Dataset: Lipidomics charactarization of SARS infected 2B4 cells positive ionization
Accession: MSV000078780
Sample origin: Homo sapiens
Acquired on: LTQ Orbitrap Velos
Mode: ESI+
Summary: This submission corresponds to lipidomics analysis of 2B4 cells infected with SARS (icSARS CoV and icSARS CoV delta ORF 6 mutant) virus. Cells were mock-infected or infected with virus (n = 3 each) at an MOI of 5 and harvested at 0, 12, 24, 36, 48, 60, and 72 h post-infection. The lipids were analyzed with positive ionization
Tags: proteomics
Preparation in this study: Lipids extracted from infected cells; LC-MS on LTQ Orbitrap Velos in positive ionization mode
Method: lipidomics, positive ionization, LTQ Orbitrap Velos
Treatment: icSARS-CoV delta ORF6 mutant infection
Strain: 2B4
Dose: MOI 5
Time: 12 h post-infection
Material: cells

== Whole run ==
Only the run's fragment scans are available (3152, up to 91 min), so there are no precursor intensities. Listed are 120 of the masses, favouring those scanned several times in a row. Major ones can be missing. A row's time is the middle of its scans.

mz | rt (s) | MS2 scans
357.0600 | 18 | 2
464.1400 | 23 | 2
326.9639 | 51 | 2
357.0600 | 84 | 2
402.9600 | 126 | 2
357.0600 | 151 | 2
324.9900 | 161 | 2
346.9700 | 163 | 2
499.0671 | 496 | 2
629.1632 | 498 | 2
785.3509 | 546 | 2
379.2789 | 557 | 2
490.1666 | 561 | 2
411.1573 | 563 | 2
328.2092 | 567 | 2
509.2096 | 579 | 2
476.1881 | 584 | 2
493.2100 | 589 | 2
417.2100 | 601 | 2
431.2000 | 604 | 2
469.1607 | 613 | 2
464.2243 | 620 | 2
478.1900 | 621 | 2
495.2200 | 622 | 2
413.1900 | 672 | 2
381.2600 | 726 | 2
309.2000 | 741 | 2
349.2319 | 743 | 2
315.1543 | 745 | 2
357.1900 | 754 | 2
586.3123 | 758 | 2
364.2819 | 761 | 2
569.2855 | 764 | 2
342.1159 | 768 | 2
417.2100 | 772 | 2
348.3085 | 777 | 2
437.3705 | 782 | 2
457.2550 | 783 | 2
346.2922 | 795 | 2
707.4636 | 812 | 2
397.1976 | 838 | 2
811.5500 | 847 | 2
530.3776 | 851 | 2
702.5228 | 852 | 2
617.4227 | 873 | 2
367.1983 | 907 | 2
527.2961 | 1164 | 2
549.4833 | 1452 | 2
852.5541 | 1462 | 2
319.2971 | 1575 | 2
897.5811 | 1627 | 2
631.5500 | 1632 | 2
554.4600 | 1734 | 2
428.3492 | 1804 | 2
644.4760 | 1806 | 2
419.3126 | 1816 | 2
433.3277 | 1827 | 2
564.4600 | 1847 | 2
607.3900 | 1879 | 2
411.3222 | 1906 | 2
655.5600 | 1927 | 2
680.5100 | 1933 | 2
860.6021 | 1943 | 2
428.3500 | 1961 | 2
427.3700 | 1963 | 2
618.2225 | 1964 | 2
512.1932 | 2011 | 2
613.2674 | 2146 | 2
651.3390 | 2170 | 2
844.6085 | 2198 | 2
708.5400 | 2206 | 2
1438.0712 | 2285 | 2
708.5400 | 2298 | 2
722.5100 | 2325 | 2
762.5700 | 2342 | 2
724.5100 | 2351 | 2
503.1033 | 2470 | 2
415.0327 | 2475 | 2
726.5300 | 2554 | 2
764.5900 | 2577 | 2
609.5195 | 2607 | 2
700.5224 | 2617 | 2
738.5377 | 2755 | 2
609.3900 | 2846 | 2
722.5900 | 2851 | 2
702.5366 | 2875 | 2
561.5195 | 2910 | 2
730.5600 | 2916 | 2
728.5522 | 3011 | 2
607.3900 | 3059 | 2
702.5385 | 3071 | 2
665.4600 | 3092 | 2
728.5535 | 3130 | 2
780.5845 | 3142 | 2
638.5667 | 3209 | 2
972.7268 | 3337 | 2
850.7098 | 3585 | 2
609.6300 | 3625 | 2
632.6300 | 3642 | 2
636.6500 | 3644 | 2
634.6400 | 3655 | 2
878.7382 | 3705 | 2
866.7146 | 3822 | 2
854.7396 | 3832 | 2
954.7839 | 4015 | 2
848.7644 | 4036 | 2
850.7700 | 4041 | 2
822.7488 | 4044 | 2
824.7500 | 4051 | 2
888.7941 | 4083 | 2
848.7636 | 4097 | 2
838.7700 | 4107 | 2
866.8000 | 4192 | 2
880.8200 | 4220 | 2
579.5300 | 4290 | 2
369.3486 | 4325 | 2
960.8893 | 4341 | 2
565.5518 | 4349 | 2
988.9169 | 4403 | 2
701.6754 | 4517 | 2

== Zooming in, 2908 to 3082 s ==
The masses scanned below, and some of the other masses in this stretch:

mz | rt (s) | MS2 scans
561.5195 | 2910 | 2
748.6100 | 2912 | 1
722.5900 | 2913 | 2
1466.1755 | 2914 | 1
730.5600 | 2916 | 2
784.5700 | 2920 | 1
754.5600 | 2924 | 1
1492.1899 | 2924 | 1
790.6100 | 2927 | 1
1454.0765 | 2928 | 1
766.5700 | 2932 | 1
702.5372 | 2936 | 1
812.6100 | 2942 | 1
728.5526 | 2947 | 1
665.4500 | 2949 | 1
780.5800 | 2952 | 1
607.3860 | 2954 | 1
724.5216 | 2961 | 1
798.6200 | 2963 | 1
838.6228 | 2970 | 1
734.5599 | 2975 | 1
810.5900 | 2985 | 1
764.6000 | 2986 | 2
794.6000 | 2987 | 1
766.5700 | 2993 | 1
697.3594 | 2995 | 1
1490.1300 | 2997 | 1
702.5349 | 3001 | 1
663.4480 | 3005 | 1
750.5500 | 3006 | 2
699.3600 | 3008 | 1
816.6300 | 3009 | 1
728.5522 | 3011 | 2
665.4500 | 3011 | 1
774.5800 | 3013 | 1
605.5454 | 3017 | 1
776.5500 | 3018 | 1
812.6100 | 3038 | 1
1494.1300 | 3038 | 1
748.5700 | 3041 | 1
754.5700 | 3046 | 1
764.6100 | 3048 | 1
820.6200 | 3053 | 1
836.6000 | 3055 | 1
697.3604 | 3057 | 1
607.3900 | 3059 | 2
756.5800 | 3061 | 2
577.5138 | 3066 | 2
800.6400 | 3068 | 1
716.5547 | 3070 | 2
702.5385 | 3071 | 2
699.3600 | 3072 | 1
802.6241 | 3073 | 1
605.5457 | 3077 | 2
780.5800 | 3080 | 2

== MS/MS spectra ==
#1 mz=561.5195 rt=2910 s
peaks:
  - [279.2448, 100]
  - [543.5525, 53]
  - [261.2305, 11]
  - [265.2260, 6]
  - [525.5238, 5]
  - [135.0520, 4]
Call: Best ion formula, uncertain: C37H69O3+. A better scan would help confirm this. Some main peaks are unassigned, so the spectrum may be mixed.

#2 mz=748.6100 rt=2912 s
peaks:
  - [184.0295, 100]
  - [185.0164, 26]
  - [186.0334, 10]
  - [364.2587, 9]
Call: Tentative formulas, best first: C41H87N3O4PS+, score 0.08. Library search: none.

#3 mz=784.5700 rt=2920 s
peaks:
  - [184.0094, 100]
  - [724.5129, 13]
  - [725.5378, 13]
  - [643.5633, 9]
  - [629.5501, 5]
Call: Best ion formula, uncertain: C44H81NO8P+. The selected precursor is its M+2 isotope peak.

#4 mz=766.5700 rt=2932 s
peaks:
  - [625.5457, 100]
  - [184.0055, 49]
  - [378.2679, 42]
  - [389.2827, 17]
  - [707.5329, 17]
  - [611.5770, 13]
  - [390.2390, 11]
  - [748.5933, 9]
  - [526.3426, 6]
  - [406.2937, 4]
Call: Best ion formula, uncertain: C44H81NO7P+. A better scan would help confirm this.
Annotated peaks:
- 389.2827 C28H37O+
- 406.2937 C24H40NO4+
- 707.5329 C42H76O6P+

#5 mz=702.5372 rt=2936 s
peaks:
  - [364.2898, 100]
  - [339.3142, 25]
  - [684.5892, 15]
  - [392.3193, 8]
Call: Best ion formula, uncertain: C39H77NO7P+. A better scan would help confirm this.

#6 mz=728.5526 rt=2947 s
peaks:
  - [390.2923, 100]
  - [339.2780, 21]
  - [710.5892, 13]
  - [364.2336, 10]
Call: Best ion formula, uncertain: C41H79NO7P+.

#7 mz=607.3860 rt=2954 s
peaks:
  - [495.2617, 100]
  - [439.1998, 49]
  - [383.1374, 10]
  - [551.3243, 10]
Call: Ion C38H56O4P+, likely [M+H]+ of C38H55O4P; structure open. Likely class: Organic phosphoric acids and derivatives.
Annotated peaks:
- 383.1374 C22H24O4P+
- 439.1998 C26H32O4P+
- 495.2617 C30H40O4P+
- 551.3243 C34H48O4P+
Ranked candidates for C38H55O4P [M+H]+:
- 16% CC(C)(C)c1ccc(OP(=O)(Oc2ccc(C(C)(C)C)cc2C(C)(C)C)Oc2ccc(C(C)(C)C)cc2C(C)(C)C)cc1 (in silico)
- 4% (2-tert-butylphenyl) bis(2,4-ditert-butylphenyl) phosphate, CC(C)(C)c1ccc(OP(=O)(Oc2ccccc2C(C)(C)C)Oc2ccc(C(C)(C)C)cc2C(C)(C)C)c(C(C)(C)C)c1
- 80% something else

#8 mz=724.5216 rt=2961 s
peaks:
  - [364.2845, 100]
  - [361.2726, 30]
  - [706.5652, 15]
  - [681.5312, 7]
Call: Best ion formula, uncertain: C41H75NO7P+. A better scan would help confirm this.

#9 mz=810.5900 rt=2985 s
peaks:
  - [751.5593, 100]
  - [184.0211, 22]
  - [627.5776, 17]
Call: Best ion formula, uncertain: C46H85NO8P+. A better scan would help confirm this.
Annotated peaks:
- 627.5776 C39H80O3P+
- 751.5593 C44H80O7P+

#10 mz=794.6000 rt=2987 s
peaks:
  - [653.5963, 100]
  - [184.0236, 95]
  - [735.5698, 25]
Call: Best ion formula, uncertain: C46H85NO7P+. A better scan would help confirm this.

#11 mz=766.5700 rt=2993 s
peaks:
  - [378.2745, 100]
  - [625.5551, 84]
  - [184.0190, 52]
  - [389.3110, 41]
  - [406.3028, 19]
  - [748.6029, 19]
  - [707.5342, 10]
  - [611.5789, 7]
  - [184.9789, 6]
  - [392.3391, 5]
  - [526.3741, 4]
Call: Composition C44H81NO7P+; not identified further.

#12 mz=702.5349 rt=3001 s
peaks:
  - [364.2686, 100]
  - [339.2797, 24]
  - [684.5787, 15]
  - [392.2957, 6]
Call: Best ion formula, uncertain: C39H77NO7P+. A better scan would help confirm this.

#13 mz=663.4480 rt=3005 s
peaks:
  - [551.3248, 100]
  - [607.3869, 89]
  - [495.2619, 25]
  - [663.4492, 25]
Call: [M+H]+ of C42H63O4P; best candidate, uncertain: Tris(2,4-di-tert-butylphenyl)phosphate, CC(C)(C)c1ccc(OP(=O)(Oc2ccc(C(C)(C)C)cc2C(C)(C)C)Oc2ccc(C(C)(C)C)cc2C(C)(C)C)c(C(C)(C)C)c1. Likely class: Organic phosphoric acids and derivatives.
Annotated peaks:
- 495.2619 C30H40O4P+
- 551.3248 C34H48O4P+
- 607.3869 C38H56O4P+
- 663.4492 C42H64O4P+ precursor
Ranked candidates for C42H63O4P [M+H]+:
- 50% Tris(2,4-di-tert-butylphenyl)phosphate, CC(C)(C)c1ccc(OP(=O)(Oc2ccc(C(C)(C)C)cc2C(C)(C)C)Oc2ccc(C(C)(C)C)cc2C(C)(C)C)c(C(C)(C)C)c1
- 50% something else

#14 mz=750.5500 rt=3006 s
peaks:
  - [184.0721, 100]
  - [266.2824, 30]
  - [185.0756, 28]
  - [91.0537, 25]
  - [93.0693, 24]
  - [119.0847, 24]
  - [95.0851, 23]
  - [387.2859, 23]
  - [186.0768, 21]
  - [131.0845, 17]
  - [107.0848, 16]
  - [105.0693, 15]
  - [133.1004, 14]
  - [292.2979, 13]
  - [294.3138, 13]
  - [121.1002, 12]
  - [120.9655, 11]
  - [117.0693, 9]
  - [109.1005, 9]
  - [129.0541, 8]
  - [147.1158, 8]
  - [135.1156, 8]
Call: Fragments with one fitting formula: 147.1158 C11H15+, 135.1156 C10H15+, 133.1004 C10H13+, 131.0845 C10H11+, 129.0541 C6H9O3+, 121.1002 C9H13+, 119.0847 C9H11+, 117.0693 C9H9+, 109.1005 C8H13+, 107.0848 C8H11+, 105.0693 C8H9+, 95.0851 C7H11+, 93.0693 C7H9+, 91.0537 C7H7+. Possible markers: 91.0537 (benzyl or tropylium). No formula scored well. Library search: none.

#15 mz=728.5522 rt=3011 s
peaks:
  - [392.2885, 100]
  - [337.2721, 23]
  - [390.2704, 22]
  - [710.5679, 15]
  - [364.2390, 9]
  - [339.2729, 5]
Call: Best ion formula, uncertain: C41H79NO7P+. A better scan would help confirm this.
Annotated peaks:
- 337.2721 C21H37O3+
- 392.2885 C20H43NO4P+

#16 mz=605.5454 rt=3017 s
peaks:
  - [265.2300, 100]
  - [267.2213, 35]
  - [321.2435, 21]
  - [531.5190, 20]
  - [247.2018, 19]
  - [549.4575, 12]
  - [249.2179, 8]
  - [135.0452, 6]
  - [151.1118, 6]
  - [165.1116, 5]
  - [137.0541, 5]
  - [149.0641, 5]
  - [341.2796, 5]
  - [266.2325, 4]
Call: Best ion formula, uncertain: C39H73O4+. A better scan would help confirm this.

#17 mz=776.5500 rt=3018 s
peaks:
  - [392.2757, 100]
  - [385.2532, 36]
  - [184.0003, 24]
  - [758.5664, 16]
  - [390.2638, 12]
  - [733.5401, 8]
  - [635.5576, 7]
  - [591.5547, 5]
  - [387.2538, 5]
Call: Best ion formula, uncertain: C45H79NO7P+. A better scan would help confirm this.
Annotated peaks:
- 184.0003 C3H7NO6P+
- 392.2757 C23H38NO4+

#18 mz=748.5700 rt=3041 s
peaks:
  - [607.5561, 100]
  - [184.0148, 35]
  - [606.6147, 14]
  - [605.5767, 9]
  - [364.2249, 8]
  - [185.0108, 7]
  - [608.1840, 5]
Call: Tentative formulas, best first: C41H84NO6P2+, score 0.41. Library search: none.

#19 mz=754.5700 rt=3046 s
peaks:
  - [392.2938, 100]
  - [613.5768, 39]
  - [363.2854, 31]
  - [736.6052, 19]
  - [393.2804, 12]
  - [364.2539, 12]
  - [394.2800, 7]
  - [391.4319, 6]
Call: Best ion formula, uncertain: C43H81NO7P+.
Annotated peaks:
- 363.2854 C23H39O3+
- 392.2938 C27H38NO+

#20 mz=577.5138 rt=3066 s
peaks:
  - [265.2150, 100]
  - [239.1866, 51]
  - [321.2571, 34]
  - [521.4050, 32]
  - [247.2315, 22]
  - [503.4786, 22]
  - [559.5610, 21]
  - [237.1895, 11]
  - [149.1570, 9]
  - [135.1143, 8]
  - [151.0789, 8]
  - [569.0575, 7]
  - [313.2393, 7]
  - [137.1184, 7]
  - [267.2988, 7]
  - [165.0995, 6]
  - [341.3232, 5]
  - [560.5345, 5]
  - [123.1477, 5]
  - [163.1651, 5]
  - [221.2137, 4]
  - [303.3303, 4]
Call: Best ion formula, uncertain: C37H69O4+. A better scan would help confirm this.

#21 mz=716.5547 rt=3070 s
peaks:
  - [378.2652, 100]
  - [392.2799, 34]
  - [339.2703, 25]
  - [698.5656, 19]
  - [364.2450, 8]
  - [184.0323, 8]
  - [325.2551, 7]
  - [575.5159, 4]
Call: Composition C40H79NO7P+; not identified further. Likely class: Glycerophospholipids. A better scan would help confirm this.
Annotated peaks:
- 364.2450 C21H34NO4+

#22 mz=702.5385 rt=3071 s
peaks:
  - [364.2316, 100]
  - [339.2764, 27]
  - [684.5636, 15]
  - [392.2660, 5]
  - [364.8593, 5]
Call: Best ion formula, uncertain: C39H77NO7P+. A better scan would help confirm this.

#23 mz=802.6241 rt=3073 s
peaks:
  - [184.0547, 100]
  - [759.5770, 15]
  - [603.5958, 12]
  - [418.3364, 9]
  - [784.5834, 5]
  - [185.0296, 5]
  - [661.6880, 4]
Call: Best ion formula, uncertain: C45H89NO8P+. A better scan would help confirm this. Some main peaks are unassigned, so the spectrum may be mixed.

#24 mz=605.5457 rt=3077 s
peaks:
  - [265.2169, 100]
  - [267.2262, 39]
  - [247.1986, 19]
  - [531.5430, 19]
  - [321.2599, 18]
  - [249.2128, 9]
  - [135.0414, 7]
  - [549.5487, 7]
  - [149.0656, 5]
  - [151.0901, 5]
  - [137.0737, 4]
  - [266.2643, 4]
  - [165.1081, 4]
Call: Composition C39H73O4+; not identified further. A better scan would help confirm this.

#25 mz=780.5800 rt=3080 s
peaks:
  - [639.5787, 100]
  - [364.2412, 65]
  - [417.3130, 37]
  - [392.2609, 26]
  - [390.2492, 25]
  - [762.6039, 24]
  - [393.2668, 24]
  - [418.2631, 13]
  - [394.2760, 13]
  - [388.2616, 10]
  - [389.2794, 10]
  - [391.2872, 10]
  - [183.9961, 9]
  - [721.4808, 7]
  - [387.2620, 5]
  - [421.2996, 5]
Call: Best ion formula, uncertain: C45H83NO7P+. A better scan would help confirm this.
Annotated peaks:
- 387.2620 C21H40O4P+
- 388.2616 C27H34NO+
- 417.3130 C30H41O+
- 639.5787 C40H80O3P+

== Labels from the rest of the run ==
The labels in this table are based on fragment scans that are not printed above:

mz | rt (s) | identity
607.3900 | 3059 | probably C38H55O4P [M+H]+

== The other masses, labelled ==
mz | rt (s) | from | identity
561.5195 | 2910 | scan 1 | tentatively C37H69O3+ (the spectrum may be mixed)
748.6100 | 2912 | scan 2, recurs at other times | no label (perhaps background, or a peak's tail)
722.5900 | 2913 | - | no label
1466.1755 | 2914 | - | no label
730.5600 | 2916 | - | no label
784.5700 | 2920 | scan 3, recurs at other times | perhaps an isotope peak of C44H81NO8P+ (perhaps background, or a peak's tail)
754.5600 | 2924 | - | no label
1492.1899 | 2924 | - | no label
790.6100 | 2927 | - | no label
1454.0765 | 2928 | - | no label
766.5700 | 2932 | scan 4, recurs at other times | tentatively C44H81NO7P+ (perhaps background, or a peak's tail)
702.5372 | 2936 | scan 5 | tentatively C39H77NO7P+
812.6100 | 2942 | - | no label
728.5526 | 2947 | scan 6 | tentatively C41H79NO7P+
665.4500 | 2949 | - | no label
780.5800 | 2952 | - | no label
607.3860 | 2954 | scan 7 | probably C38H55O4P [M+H]+
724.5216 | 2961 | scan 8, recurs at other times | tentatively C41H75NO7P+ (perhaps background, or a peak's tail)
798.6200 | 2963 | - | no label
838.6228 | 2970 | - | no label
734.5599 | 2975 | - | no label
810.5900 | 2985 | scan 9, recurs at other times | tentatively C46H85NO8P+ (perhaps background, or a peak's tail)
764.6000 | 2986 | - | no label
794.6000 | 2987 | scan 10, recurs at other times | tentatively C46H85NO7P+ (perhaps background, or a peak's tail)
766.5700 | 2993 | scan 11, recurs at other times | probably C44H81NO7P+ (perhaps background, or a peak's tail)
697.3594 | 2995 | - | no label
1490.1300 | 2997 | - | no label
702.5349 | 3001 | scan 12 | tentatively C39H77NO7P+
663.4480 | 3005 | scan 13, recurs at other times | tentatively Tris(2,4-di-tert-butylphenyl)phosphate, C42H63O4P [M+H]+, usually a lab contaminant (perhaps background, or a peak's tail)
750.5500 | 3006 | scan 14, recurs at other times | no label (perhaps background, or a peak's tail)
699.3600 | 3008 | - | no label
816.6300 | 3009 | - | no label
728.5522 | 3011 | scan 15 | tentatively C41H79NO7P+
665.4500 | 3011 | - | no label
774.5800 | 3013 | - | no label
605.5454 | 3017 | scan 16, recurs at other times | tentatively C39H73O4+ (perhaps background, or a peak's tail)
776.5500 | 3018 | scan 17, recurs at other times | tentatively C45H79NO7P+ (perhaps background, or a peak's tail)
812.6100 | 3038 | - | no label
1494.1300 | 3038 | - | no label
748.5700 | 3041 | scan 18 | no label
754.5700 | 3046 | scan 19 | tentatively C43H81NO7P+
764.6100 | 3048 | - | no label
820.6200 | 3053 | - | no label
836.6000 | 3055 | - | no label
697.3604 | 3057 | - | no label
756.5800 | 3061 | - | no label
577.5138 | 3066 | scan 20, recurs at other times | tentatively C37H69O4+ (perhaps background, or a peak's tail)
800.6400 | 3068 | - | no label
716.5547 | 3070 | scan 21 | probably C40H79NO7P+
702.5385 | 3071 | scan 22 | tentatively C39H77NO7P+
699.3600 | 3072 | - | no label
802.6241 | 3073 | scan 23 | tentatively C45H89NO8P+ (the spectrum may be mixed)
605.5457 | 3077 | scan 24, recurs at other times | probably C39H73O4+ (perhaps background, or a peak's tail)
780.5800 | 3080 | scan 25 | tentatively C45H83NO7P+